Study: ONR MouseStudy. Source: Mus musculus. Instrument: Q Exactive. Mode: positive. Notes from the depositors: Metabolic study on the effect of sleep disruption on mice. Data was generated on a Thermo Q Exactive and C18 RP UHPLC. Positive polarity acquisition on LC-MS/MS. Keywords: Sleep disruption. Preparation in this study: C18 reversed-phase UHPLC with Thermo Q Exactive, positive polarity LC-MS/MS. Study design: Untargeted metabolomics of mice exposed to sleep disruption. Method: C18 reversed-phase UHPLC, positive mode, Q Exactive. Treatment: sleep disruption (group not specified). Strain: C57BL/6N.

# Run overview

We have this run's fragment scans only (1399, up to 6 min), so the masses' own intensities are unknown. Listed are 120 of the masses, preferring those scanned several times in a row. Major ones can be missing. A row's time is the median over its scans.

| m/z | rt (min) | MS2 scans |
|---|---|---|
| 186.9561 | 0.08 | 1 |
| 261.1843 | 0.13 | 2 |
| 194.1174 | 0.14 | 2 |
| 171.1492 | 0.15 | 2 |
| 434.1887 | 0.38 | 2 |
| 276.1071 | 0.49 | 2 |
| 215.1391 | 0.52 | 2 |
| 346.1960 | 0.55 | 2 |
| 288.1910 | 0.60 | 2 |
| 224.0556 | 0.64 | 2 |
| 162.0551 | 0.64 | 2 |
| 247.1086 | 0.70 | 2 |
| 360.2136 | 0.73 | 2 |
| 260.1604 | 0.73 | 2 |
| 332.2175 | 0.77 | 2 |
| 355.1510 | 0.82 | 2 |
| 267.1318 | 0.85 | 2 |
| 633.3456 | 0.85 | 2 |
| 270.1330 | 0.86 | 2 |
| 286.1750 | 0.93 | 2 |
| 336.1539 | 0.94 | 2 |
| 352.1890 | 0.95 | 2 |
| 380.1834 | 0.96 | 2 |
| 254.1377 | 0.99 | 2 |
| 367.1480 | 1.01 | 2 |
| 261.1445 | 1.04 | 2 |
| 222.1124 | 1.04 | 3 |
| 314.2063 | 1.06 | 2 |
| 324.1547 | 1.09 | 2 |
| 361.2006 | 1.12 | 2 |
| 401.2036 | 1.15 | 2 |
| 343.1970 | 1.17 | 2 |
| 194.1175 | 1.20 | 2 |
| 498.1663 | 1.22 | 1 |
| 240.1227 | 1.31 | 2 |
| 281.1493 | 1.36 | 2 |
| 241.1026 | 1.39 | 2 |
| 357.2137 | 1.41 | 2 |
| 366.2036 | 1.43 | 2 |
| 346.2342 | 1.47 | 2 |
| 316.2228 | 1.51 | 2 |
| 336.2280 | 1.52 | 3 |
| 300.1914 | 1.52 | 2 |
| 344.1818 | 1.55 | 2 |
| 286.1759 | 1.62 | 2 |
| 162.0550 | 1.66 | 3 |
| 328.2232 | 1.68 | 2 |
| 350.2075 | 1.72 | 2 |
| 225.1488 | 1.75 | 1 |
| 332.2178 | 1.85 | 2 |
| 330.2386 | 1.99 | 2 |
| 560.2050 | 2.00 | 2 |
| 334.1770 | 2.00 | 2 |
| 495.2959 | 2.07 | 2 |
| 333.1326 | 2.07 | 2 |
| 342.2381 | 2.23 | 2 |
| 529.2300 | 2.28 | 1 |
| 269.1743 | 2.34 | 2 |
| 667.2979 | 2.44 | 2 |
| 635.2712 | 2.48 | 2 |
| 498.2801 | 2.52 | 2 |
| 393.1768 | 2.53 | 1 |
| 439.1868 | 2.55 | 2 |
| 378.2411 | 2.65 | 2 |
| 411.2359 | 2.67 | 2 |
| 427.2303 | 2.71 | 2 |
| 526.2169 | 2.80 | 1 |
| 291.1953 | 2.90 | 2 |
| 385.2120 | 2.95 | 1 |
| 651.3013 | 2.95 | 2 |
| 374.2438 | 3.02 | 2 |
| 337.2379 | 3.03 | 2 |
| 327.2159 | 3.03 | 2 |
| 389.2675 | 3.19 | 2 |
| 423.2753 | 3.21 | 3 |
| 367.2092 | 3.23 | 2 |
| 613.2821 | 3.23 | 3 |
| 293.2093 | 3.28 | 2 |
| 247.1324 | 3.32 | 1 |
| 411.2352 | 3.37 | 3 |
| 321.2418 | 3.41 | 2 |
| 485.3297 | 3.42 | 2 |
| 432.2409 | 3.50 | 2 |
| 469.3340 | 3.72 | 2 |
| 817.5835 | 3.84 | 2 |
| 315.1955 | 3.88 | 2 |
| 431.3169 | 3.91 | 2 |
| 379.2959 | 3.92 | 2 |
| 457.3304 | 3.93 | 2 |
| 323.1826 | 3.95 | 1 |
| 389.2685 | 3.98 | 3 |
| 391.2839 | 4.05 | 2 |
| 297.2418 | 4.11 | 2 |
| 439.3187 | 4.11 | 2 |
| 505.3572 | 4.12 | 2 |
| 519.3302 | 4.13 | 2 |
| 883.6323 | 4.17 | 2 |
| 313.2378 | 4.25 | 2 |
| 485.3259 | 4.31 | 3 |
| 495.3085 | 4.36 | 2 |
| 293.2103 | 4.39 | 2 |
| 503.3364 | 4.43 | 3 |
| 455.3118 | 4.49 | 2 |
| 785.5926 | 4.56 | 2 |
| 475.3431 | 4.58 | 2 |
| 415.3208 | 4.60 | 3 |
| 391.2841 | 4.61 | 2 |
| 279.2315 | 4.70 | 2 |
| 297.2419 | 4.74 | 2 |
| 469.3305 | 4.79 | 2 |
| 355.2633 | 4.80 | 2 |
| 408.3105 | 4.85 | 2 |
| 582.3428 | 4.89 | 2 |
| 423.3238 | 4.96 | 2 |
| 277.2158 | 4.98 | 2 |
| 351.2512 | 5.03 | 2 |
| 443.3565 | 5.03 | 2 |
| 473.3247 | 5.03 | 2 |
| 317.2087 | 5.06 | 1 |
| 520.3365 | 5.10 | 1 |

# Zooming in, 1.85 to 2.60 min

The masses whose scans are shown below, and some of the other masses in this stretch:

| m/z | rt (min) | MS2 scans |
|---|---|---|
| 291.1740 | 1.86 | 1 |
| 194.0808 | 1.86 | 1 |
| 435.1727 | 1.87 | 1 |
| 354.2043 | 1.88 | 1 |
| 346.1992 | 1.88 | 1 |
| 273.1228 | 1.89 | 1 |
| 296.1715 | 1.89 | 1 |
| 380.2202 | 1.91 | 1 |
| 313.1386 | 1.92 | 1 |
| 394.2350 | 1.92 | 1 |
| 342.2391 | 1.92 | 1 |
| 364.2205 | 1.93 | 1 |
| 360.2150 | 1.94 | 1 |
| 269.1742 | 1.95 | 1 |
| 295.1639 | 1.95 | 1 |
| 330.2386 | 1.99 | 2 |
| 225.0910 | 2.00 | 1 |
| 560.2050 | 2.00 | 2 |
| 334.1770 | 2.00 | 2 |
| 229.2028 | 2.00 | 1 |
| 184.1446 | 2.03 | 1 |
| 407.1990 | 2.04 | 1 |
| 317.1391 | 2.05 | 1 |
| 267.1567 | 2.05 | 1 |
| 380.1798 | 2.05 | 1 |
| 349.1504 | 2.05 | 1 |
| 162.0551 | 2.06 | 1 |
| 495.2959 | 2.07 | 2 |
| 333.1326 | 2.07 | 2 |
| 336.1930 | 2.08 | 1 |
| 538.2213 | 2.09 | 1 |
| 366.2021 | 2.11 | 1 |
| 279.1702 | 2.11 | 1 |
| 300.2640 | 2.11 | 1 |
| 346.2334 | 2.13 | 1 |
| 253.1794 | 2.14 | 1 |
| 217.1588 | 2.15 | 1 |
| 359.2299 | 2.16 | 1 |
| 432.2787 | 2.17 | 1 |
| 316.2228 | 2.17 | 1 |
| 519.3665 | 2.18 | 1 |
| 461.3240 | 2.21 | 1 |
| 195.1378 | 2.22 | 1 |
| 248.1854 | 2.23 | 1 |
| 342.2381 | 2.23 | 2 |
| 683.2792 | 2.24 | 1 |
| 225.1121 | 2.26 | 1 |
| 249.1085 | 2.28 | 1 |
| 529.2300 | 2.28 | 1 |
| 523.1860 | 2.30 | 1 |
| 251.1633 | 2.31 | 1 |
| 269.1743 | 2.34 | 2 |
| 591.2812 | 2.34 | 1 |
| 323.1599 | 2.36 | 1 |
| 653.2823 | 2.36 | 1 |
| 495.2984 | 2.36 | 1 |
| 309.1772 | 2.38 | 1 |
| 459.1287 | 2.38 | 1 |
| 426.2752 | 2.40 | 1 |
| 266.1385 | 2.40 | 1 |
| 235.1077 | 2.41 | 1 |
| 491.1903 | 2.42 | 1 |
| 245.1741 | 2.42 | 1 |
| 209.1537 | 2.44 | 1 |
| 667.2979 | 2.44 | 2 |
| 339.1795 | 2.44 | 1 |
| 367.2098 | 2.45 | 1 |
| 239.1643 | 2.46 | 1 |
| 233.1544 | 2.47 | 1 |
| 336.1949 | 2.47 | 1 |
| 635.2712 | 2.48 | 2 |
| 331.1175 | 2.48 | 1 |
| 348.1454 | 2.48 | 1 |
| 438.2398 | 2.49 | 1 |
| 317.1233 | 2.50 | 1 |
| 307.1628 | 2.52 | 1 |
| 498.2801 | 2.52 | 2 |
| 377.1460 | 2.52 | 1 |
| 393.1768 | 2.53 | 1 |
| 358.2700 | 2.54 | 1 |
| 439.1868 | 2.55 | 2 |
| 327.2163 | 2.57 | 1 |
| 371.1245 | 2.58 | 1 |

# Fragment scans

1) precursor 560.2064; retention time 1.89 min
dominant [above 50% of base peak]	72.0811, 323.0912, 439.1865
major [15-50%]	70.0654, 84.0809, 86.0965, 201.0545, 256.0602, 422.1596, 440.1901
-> Small ions: 86.0965 C5H12N+, 84.0809 C5H10N+, 72.0811 C4H10N+, 70.0654 C4H8N+.

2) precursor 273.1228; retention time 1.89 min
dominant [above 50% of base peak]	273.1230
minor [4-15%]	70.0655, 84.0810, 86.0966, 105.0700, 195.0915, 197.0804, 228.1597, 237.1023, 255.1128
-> C15H17N2O3+; most likely C15H16N2O3 as [M+H]+. No structure assigned. Confidence 0.91.
Peak formulas, by exact mass:
- 273.1230: C15H17N2O3+ precursor
- 255.1128: C15H15N2O2+
- 237.1023: C15H13N2O+
- 195.0915: C13H11N2+
- 105.0700: C8H9+
- 86.0966: C5H12N+
- 84.0810: C5H10N+
- 70.0655: C4H8N+
Chance of each structure for C15H16N2O3 [M+H]+:
- 4-(9H-Pyrido[3,4-b]indol-1-yl)-1,2,4-butanetriol, OCC(O)CC(O)c1nccc2c1[nH]c1ccccc12 0.13
- OCC(O)C(O)Cc1nccc2c1[nH]c1ccccc12 (in silico) 0.05
- other 0.82

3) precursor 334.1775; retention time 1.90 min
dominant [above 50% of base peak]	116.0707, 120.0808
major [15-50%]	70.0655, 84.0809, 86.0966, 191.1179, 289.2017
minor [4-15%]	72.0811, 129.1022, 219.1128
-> [M+H]+ of C17H23N3O4; probably Ala-Phe-Pro, CC(N)C(=O)NC(Cc1ccccc1)C(=O)N1CCCC1C(=O)O or a near isomer. Confidence 0.72.
Peak formulas, by exact mass:
- 219.1128: C12H15N2O2+
- 191.1179: C11H15N2O+
- 129.1022: C6H13N2O+
- 120.0808: C8H10N+
- 116.0707: C5H10NO2+
- 86.0966: C5H12N+
- 84.0809: C5H10N+
- 72.0811: C4H10N+
- 70.0655: C4H8N+

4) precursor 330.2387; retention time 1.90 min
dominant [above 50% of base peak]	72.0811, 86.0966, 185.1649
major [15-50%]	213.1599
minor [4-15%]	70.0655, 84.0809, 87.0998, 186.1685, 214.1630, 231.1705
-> C16H32N3O4+; most likely C16H31N3O4 as [M+H]+. No structure assigned. Confidence 1.00.
Peak formulas, by exact mass:
- 231.1705: C11H23N2O3+
- 213.1599: C11H21N2O2+
- 185.1649: C10H21N2O+
- 86.0966: C5H12N+
- 84.0809: C5H10N+
- 72.0811: C4H10N+
- 70.0655: C4H8N+
Chance of each structure for C16H31N3O4 [M+H]+:
- Leu-Val-Val, CC(C)CC(N)C(=O)NC(C(=O)NC(C(=O)O)C(C)C)C(C)C 0.11
- Ile-Val-Val, CCC(C)C(N)C(=O)NC(C(=O)NC(C(=O)O)C(C)C)C(C)C 0.05
- Val-Ile-Val, CCC(C)C(NC(=O)C(N)C(C)C)C(=O)NC(C(=O)O)C(C)C 0.05
- Val-Leu-Val, CC(C)CC(NC(=O)C(N)C(C)C)C(=O)NC(C(=O)O)C(C)C 0.03
- other 0.76

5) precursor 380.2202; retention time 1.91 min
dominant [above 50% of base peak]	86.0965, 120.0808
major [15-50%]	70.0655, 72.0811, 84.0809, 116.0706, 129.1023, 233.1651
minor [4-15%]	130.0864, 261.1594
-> C19H30N3O5+; most likely C19H29N3O5 as [M+H]+. No structure assigned. Confidence 0.98.
Peak formulas, by exact mass:
- 261.1594: C15H21N2O2+
- 233.1651: C14H21N2O+
- 130.0864: C6H12NO2+
- 129.1023: C6H13N2O+
- 120.0808: C8H10N+
- 116.0706: C5H10NO2+
- 86.0965: C5H12N+
- 84.0809: C5H10N+
- 72.0811: C4H10N+
- 70.0655: C4H8N+
Chance of each structure for C19H29N3O5 [M+H]+:
- Ile-Phe-Thr, CCC(C)C(N)C(=O)NC(Cc1ccccc1)C(=O)NC(C(=O)O)C(C)O 0.11
- Leu-Phe-Thr, CC(C)CC(N)C(=O)NC(Cc1ccccc1)C(=O)NC(C(=O)O)C(C)O 0.10
- other 0.79

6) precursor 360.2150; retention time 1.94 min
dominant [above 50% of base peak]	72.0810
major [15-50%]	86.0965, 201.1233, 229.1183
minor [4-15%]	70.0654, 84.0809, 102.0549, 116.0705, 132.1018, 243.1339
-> C16H30N3O6+; most likely C16H29N3O6 as [M+H]+. No structure assigned. Confidence 0.99.
Peak formulas, by exact mass:
- 243.1339: C11H19N2O4+
- 229.1183: C10H17N2O4+
- 201.1233: C9H17N2O3+
- 132.1018: C6H14NO2+
- 116.0705: C5H10NO2+
- 102.0549: C4H8NO2+
- 86.0965: C5H12N+
- 84.0809: C5H10N+
- 72.0810: C4H10N+
- 70.0654: C4H8N+
Chance of each structure for C16H29N3O6 [M+H]+:
- Val-Glu-Ile, CCC(C)C(NC(=O)C(CCC(=O)O)NC(=O)C(N)C(C)C)C(=O)O 0.07
- Glu-Val-Ile, CCC(C)C(NC(=O)C(NC(=O)C(N)CCC(=O)O)C(C)C)C(=O)O 0.03
- other 0.90

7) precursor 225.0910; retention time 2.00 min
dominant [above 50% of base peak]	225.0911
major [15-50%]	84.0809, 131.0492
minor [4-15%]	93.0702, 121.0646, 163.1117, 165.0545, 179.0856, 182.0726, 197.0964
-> Precursor loses CO to 197.0964, CH2O2 to 179.0856. Small ions: 163.1117 C11H15O+, 93.0702 C7H9+, 84.0809 C5H10N+.

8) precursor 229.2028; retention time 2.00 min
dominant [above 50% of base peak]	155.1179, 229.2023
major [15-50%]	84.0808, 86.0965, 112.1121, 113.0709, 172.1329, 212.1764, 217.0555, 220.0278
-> C11H25N4O+; most likely C11H24N4O as [M+H]+. No structure assigned. A better scan would help confirm this. Confidence 0.85.
Peak formulas, by exact mass:
- 229.2023: C11H25N4O+ precursor
- 212.1764: C11H22N3O+
- 155.1179: C8H15N2O+
- 113.0709: C5H9N2O+
- 112.1121: C7H14N+
- 86.0965: C5H12N+
- 84.0808: C5H10N+
Chance of each structure for C11H24N4O [M+H]+:
- NCCCNCCCCN1CCCNC1=O (in silico) 0.14
- N-(3-aminopropyl)-N'-(3-isocyanatopropyl)butane-1,4-diamine, NCCCNCCCCNCCCN=C=O 0.03
- other 0.83

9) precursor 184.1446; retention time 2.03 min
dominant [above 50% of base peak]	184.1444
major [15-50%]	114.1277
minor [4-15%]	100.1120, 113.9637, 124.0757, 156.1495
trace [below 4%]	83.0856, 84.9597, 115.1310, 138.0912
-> Best ion formula, uncertain: C9H18N3O+. Confidence 0.53.
Peak formulas, by exact mass:
- 184.1444: C9H18N3O+ precursor
- 156.1495: C8H18N3+
- 138.0912: C8H12NO+
- 124.0757: C7H10NO+
- 114.1277: C7H16N+
- 100.1120: C6H14N+
- 83.0856: C6H11+
Chance of each structure for C9H17N3O [M+H]+:
- CCCCCC1C(=O)N=C(N)N1C (in silico) 0.12
- other 0.88

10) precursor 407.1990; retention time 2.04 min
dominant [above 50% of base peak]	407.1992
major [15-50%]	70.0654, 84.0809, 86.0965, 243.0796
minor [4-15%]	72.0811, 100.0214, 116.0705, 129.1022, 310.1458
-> Tentative formulas, best first: C21H31N2O4S+, score 0.28. Small ions: 129.1022 C6H13N2O+, 116.0705 C5H10NO2+, 86.0965 C5H12N+, 84.0809 C5H10N+, 72.0811 C4H10N+, 70.0654 C4H8N+.

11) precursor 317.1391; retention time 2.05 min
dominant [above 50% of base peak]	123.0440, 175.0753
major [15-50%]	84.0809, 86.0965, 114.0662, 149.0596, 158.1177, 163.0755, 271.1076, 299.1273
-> Small ions: 158.1177 C8H16NO2+, 123.0440 C7H7O2+, 114.0662 C4H8N3O+, 86.0965 C5H12N+, 84.0809 C5H10N+.

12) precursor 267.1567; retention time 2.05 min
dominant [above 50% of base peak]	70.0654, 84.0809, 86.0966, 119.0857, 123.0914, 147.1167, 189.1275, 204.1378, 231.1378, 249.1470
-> Precursor loses H2O to 249.1470. Small ions: 123.0914 C7H11N2+, 86.0966 C5H12N+, 84.0809 C5H10N+, 70.0654 C4H8N+.

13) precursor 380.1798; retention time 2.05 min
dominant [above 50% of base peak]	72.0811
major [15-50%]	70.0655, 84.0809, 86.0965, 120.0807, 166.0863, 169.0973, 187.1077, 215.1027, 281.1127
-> Tentatively Val-Asp-Phe, CC(C)C(N)C(=O)NC(CC(=O)O)C(=O)NC(Cc1ccccc1)C(=O)O or a related isomer (C18H25N3O6, [M+H]+). Confidence 0.58. Class: Polypeptides.
Peak formulas, by exact mass:
- 281.1127: C13H17N2O5+
- 215.1027: C9H15N2O4+
- 187.1077: C8H15N2O3+
- 169.0973: C8H13N2O2+
- 166.0863: C9H12NO2+
- 120.0807: C8H10N+
- 86.0965: C5H12N+
- 84.0809: C5H10N+
- 72.0811: C4H10N+
- 70.0655: C4H8N+

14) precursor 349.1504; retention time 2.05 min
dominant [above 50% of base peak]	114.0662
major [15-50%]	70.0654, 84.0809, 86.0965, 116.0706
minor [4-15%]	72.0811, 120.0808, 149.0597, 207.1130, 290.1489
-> Tentative formulas, best first: C16H21N4O5+, score 0.50. Small ions: 120.0808 C8H10N+, 116.0706 C5H10NO2+, 114.0662 C4H8N3O+, 86.0965 C5H12N+, 84.0809 C5H10N+, 72.0811 C4H10N+, 70.0654 C4H8N+.

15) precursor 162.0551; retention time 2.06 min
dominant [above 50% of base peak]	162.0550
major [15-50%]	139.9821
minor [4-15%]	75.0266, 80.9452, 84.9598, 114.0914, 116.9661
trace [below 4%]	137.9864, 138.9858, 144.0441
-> Best ion formula, uncertain: C9H8NO2+. Possibly formed in the source.

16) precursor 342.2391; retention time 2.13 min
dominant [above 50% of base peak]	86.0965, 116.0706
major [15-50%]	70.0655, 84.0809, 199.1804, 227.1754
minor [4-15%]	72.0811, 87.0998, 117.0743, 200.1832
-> Tentatively Ile-Ile-Pro, CCC(C)C(N)C(=O)NC(C(=O)N1CCCC1C(=O)O)C(C)CC or a related isomer (C17H31N3O4, [M+H]+). Confidence 0.52. Class: Carboxylic acids and derivatives.
Peak formulas, by exact mass:
- 227.1754: C12H23N2O2+
- 199.1804: C11H23N2O+
- 116.0706: C5H10NO2+
- 86.0965: C5H12N+
- 84.0809: C5H10N+
- 72.0811: C4H10N+
- 70.0655: C4H8N+
Chance of each structure for C17H31N3O4 [M+H]+:
- Ile-Ile-Pro, CCC(C)C(N)C(=O)NC(C(=O)N1CCCC1C(=O)O)C(C)CC 0.25
- Ile-Leu-Pro, CCC(C)C(N)C(=O)NC(CC(C)C)C(=O)N1CCCC1C(=O)O 0.08
- Leu-Ile-Pro, CCC(C)C(NC(=O)C(N)CC(C)C)C(=O)N1CCCC1C(=O)O 0.05
- Leu-Leu-Pro, CC(C)CC(N)C(=O)NC(CC(C)C)C(=O)N1CCCC1C(=O)O 0.05
- other 0.57

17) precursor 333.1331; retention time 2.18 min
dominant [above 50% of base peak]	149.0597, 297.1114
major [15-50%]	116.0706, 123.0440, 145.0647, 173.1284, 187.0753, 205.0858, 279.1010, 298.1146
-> Precursor loses 2 H2O to 297.1114, 3 H2O to 279.1010, C6H10O4 to 187.0753. Small ions: 123.0440 C7H7O2+, 116.0706 C5H10NO2+.

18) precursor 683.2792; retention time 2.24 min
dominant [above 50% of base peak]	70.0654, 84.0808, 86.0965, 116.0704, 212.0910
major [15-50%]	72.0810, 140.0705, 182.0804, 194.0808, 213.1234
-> Small ions: 140.0705 C7H10NO2+, 116.0704 C5H10NO2+, 86.0965 C5H12N+, 84.0808 C5H10N+, 72.0810 C4H10N+, 70.0654 C4H8N+.

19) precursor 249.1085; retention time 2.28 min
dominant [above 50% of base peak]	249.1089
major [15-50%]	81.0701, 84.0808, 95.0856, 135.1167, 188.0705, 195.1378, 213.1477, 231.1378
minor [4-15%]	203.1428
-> Small ions: 135.1167 C10H15+, 95.0856 C7H11+, 84.0808 C5H10N+, 81.0701 C6H9+.

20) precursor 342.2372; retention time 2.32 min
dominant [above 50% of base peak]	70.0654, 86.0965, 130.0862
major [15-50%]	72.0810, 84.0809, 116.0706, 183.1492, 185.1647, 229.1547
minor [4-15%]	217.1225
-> Composition C17H32N3O4+; not identified further. Confidence 1.00.
Peak formulas, by exact mass:
- 229.1547: C11H21N2O3+
- 217.1225: C14H17O2+
- 185.1647: C10H21N2O+
- 183.1492: C10H19N2O+
- 130.0862: C6H12NO2+
- 116.0706: C5H10NO2+
- 86.0965: C5H12N+
- 84.0809: C5H10N+
- 72.0810: C4H10N+
- 70.0654: C4H8N+

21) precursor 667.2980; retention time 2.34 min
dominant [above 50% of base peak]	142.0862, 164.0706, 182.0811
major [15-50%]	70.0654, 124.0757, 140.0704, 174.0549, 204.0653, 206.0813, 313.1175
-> Best ion formula, uncertain: C34H43N4O10+. A better scan would help confirm this. Confidence 0.71.
Peak formulas, by exact mass:
- 313.1175: C17H17N2O4+
- 206.0813: C11H12NO3+
- 204.0653: C11H10NO3+
- 182.0811: C9H12NO3+
- 174.0549: C10H8NO2+
- 164.0706: C9H10NO2+
- 142.0862: C7H12NO2+
- 140.0704: C7H10NO2+
- 124.0757: C7H10NO+
- 70.0654: C4H8N+

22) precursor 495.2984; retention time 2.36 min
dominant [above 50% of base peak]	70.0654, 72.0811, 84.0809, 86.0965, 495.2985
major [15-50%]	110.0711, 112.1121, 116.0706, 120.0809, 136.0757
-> C28H39N4O4+; most likely C28H38N4O4 as [M+H]+. No structure assigned. Confidence 0.77.
Peak formulas, by exact mass:
- 495.2985: C28H39N4O4+ precursor
- 136.0757: C8H10NO+
- 120.0809: C8H10N+
- 116.0706: C5H10NO2+
- 112.1121: C7H14N+
- 110.0711: C5H8N3+
- 86.0965: C5H12N+
- 84.0809: C5H10N+
- 72.0811: C4H10N+
- 70.0654: C4H8N+
Chance of each structure for C28H38N4O4 [M+H]+:
- O=C1CC2NCCCNCCCCN(CCCN1)C(=O)CCc1ccc(O)c(c1)Oc1ccc2cc1 (in silico) 0.17
- other 0.83

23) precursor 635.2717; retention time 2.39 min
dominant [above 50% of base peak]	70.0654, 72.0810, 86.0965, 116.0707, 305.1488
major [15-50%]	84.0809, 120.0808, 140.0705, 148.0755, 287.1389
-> C33H39N4O9+; most likely C33H38N4O9 as [M+H]+. No structure assigned. A better scan would help confirm this. Confidence 0.72.
Peak formulas, by exact mass:
- 305.1488: C16H21N2O4+
- 287.1389: C16H19N2O3+
- 148.0755: C9H10NO+
- 140.0705: C7H10NO2+
- 120.0808: C8H10N+
- 116.0707: C5H10NO2+
- 86.0965: C5H12N+
- 84.0809: C5H10N+
- 72.0810: C4H10N+
- 70.0654: C4H8N+

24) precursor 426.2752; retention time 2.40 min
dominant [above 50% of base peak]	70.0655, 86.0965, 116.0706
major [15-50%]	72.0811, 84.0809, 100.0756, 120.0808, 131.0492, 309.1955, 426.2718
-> Tentative formulas, best first: C25H36N3O3+, score 0.56. Top candidate: [M+H]+ of C25H35N3O3. Under C25H36N3O3+: assigned ions: 309.1955 C20H25N2O+, 131.0492 C9H7O+, 120.0808 C8H10N+, 116.0706 C5H10NO2+, 100.0756 C5H10NO+, 86.0965 C5H12N+, 84.0809 C5H10N+, 72.0811 C4H10N+, 70.0655 C4H8N+.

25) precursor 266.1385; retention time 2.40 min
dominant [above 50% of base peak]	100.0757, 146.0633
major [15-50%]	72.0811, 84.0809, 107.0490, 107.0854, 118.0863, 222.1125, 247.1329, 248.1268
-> Composition C14H20NO4+; not identified further. Confidence 0.99.
Peak formulas, by exact mass:
- 248.1268: C14H18NO3+
- 222.1125: C12H16NO3+
- 118.0863: C5H12NO2+
- 107.0854: C8H11+
- 107.0490: C7H7O+
- 100.0757: C5H10NO+
- 84.0809: C5H10N+
- 72.0811: C4H10N+

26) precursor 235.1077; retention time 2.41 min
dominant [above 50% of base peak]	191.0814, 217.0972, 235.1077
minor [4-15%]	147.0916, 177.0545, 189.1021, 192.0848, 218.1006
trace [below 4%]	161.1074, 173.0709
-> Composition C12H15N2O3+; not identified further. Confidence 1.00.
Peak formulas, by exact mass:
- 235.1077: C12H15N2O3+ precursor
- 217.0972: C12H13N2O2+
- 191.0814: C10H11N2O2+
- 189.1021: C11H13N2O+
- 177.0545: C10H9O3+
- 161.1074: C10H13N2+
- 147.0916: C9H11N2+

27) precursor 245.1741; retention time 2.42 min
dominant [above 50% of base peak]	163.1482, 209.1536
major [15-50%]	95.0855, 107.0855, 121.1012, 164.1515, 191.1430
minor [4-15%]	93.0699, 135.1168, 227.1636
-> C13H25O4+; most likely C13H24O4 as [M+H]+. No structure assigned. Confidence 0.98.
Peak formulas, by exact mass:
- 227.1636: C13H23O3+
- 209.1536: C13H21O2+
- 191.1430: C13H19O+
- 163.1482: C12H19+
- 135.1168: C10H15+
- 107.0855: C8H11+
- 95.0855: C7H11+
- 93.0699: C7H9+

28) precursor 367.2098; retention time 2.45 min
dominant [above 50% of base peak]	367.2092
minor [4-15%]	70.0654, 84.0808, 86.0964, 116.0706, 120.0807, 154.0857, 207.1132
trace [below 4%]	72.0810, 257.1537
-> Small ions: 120.0807 C8H10N+, 116.0706 C5H10NO2+, 86.0964 C5H12N+, 84.0808 C5H10N+, 72.0810 C4H10N+, 70.0654 C4H8N+.

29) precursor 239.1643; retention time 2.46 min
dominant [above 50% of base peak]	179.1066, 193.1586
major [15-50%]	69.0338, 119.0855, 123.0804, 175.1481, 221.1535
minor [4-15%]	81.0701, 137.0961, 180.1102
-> C14H23O3+; most likely C14H22O3 as [M+H]+. No structure assigned. Confidence 0.94.
Peak formulas, by exact mass:
- 221.1535: C14H21O2+
- 193.1586: C13H21O+
- 179.1066: C11H15O2+
- 175.1481: C13H19+
- 137.0961: C9H13O+
- 123.0804: C8H11O+
- 119.0855: C9H11+
- 81.0701: C6H9+
- 69.0338: C4H5O+

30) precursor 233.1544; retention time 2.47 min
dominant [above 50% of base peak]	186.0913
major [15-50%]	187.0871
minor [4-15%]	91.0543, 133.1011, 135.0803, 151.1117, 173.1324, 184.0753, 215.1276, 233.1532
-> Composition C15H21O2+; not identified further. Some main peaks are unassigned, so the spectrum may be mixed.

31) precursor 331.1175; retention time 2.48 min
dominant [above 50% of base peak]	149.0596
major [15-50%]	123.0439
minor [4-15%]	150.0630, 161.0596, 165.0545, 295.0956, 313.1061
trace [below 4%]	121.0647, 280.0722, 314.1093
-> C18H19O6+; most likely C18H18O6 as [M+H]+. No structure assigned. Confidence 0.99. Class: Furanoid lignans.
Peak formulas, by exact mass:
- 313.1061: C18H17O5+
- 295.0956: C18H15O4+
- 165.0545: C9H9O3+
- 161.0596: C10H9O2+
- 149.0596: C9H9O2+
- 123.0439: C7H7O2+
Chance of each structure for C18H18O6 [M+H]+:
- 3,4-bis[(3,4-dihydroxyphenyl)methyl]oxolan-2-one, O=C1OCC(Cc2ccc(O)c(O)c2)C1Cc1ccc(O)c(O)c1 0.13
- O=C1OCC(Cc2cc(O)cc(O)c2)C1Cc1cc(O)cc(O)c1 (in silico) 0.06
- other 0.81

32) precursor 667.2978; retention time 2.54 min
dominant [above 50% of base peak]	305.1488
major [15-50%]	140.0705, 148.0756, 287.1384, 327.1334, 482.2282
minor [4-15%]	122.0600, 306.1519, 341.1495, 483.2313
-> C34H43N4O10+; most likely C34H42N4O10 as [M+H]+. No structure assigned. Confidence 0.76.
Peak formulas, by exact mass:
- 482.2282: C26H32N3O6+
- 341.1495: C19H21N2O4+
- 327.1334: C18H19N2O4+
- 305.1488: C16H21N2O4+
- 287.1384: C16H19N2O3+
- 148.0756: C9H10NO+
- 140.0705: C7H10NO2+
- 122.0600: C7H8NO+
Chance of each structure for C34H42N4O10 [M+H]+:
- COC(=O)C1C(=O)c2c([nH]c(CC3NC(=O)C(C)=C3CCO)c2C)C1c1[nH]c(CC2NC(=O)C(C(O)CO)=C2C)c(C)c1CCC(=O)O (in silico) 0.07
- Cc1c(C=O)[nH]c(Cc2[nH]c3c(c2C)C(=O)C(C(=O)O)C3c2[nH]c(CC3NC(=O)C(C(O)CO)C3C)c(C)c2CCC(=O)O)c1CCO (in silico) 0.03
- other 0.90

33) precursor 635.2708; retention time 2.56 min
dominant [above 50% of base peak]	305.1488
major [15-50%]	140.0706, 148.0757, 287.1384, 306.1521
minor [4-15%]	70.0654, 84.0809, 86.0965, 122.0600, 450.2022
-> C33H39N4O9+; most likely C33H38N4O9 as [M+H]+. No structure assigned. A better scan would help confirm this. Confidence 0.84.
Peak formulas, by exact mass:
- 450.2022: C25H28N3O5+
- 305.1488: C16H21N2O4+
- 287.1384: C16H19N2O3+
- 148.0757: C9H10NO+
- 140.0706: C7H10NO2+
- 122.0600: C7H8NO+
- 86.0965: C5H12N+
- 84.0809: C5H10N+
- 70.0654: C4H8N+

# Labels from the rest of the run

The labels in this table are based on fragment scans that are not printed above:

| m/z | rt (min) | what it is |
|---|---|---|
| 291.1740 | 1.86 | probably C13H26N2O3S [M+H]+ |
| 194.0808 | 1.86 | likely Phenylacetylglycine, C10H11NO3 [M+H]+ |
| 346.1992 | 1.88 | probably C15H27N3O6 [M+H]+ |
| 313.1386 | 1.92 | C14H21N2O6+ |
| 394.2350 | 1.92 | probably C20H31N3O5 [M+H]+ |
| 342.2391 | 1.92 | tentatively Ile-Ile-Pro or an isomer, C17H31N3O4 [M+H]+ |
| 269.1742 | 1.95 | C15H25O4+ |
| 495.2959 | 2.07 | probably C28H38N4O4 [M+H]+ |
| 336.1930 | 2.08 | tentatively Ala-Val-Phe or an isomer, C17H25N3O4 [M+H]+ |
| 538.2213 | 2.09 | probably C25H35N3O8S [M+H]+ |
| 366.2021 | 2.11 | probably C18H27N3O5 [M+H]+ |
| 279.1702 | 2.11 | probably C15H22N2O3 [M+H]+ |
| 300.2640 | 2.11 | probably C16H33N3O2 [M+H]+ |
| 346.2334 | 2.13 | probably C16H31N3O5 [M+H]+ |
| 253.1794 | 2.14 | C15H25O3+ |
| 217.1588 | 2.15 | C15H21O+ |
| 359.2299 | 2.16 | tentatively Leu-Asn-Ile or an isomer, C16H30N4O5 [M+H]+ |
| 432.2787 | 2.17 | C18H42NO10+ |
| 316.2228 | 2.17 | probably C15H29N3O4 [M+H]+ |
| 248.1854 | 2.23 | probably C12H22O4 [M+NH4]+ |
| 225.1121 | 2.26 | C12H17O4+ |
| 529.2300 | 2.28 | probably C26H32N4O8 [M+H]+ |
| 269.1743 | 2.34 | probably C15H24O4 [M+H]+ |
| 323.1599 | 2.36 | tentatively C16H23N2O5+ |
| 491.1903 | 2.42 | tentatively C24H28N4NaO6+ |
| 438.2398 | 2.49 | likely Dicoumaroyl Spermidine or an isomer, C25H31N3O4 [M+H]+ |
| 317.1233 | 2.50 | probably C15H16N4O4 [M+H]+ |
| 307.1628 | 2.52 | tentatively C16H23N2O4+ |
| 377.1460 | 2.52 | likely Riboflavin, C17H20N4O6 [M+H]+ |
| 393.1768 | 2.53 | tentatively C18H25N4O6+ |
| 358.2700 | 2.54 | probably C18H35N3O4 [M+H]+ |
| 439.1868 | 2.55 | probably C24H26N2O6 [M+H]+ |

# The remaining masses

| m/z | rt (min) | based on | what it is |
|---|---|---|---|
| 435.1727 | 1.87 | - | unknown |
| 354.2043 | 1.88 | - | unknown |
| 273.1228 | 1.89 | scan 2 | probably C15H16N2O3 [M+H]+ |
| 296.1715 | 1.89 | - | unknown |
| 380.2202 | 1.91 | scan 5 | probably C19H29N3O5 [M+H]+ |
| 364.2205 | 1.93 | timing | probably [M+Na]+ of the molecule that gives 342.2391 (tentatively Ile-Ile-Pro or an isomer) |
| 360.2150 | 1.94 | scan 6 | probably C16H29N3O6 [M+H]+ |
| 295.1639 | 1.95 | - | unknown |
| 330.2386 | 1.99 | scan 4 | probably C16H31N3O4 [M+H]+ |
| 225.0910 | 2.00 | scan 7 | unknown |
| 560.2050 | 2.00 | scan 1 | unknown |
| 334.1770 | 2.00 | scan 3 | likely Ala-Phe-Pro or an isomer, C17H23N3O4 [M+H]+ |
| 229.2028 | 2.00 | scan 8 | probably C11H24N4O [M+H]+ |
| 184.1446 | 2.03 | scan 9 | tentatively C9H18N3O+ |
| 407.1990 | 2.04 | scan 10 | unknown |
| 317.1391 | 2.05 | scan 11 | unknown |
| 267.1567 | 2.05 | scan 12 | unknown |
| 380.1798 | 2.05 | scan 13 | tentatively Val-Asp-Phe or an isomer, C18H25N3O6 [M+H]+ |
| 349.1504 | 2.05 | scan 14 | unknown |
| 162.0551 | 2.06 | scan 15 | tentatively C9H8NO2+ |
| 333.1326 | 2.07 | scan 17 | unknown |
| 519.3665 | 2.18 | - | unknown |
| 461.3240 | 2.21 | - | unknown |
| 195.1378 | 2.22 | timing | probably [M+H-2H2O]+ of the molecule that gives 248.1854 (C12H22O4) |
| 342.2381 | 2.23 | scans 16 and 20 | tentatively Ile-Ile-Pro or an isomer, C17H31N3O4 [M+H]+ |
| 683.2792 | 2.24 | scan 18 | unknown |
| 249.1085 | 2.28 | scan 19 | unknown |
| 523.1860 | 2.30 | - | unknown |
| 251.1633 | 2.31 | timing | probably [M+H-H2O]+ of the molecule that gives 269.1743 (C15H24O4) |
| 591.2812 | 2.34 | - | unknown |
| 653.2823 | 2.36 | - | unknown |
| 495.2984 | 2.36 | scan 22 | probably C28H38N4O4 [M+H]+ |
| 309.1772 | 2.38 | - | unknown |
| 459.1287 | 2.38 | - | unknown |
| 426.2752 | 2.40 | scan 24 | unknown |
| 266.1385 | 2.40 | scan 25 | C14H20NO4+ |
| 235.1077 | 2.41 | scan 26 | C12H15N2O3+ |
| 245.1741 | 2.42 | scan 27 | probably C13H24O4 [M+H]+ |
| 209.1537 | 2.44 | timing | probably [M+H-2H2O]+ of the molecule that gives 245.1741 (C13H24O4) |
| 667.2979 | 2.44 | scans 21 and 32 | probably C34H42N4O10 [M+H]+ |
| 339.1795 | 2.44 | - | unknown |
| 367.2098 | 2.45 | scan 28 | unknown |
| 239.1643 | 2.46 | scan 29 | probably C14H22O3 [M+H]+ |
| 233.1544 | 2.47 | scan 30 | probably C15H21O2+ (the spectrum may be mixed) |
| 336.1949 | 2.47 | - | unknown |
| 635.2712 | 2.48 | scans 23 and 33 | probably C33H38N4O9 [M+H]+ |
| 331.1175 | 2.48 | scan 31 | probably C18H18O6 [M+H]+ |
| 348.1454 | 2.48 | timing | probably [M+NH4]+ of the molecule that gives 331.1175 (C18H18O6) |
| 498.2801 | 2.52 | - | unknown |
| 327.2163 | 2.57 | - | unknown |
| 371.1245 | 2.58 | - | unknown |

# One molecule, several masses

- At 1.92 min, 2 masses probably come from one molecule, tentatively Ile-Ile-Pro or an isomer (C17H31N3O4): 342.2391 [M+H]+ and 364.2205 [M+Na]+.
- At 2.23 min, 2 masses probably come from one molecule, C12H22O4: 248.1854 [M+NH4]+ and 195.1378 [M+H-2H2O]+.
- At 2.34 min, 2 masses probably come from one molecule, C15H24O4: 269.1743 [M+H]+ and 251.1633 [M+H-H2O]+.
- At 2.42 min, 2 masses probably come from one molecule, C13H24O4: 245.1741 [M+H]+ and 209.1537 [M+H-2H2O]+.
- At 2.48 min, 2 masses probably come from one molecule, C18H18O6: 331.1175 [M+H]+ and 348.1454 [M+NH4]+.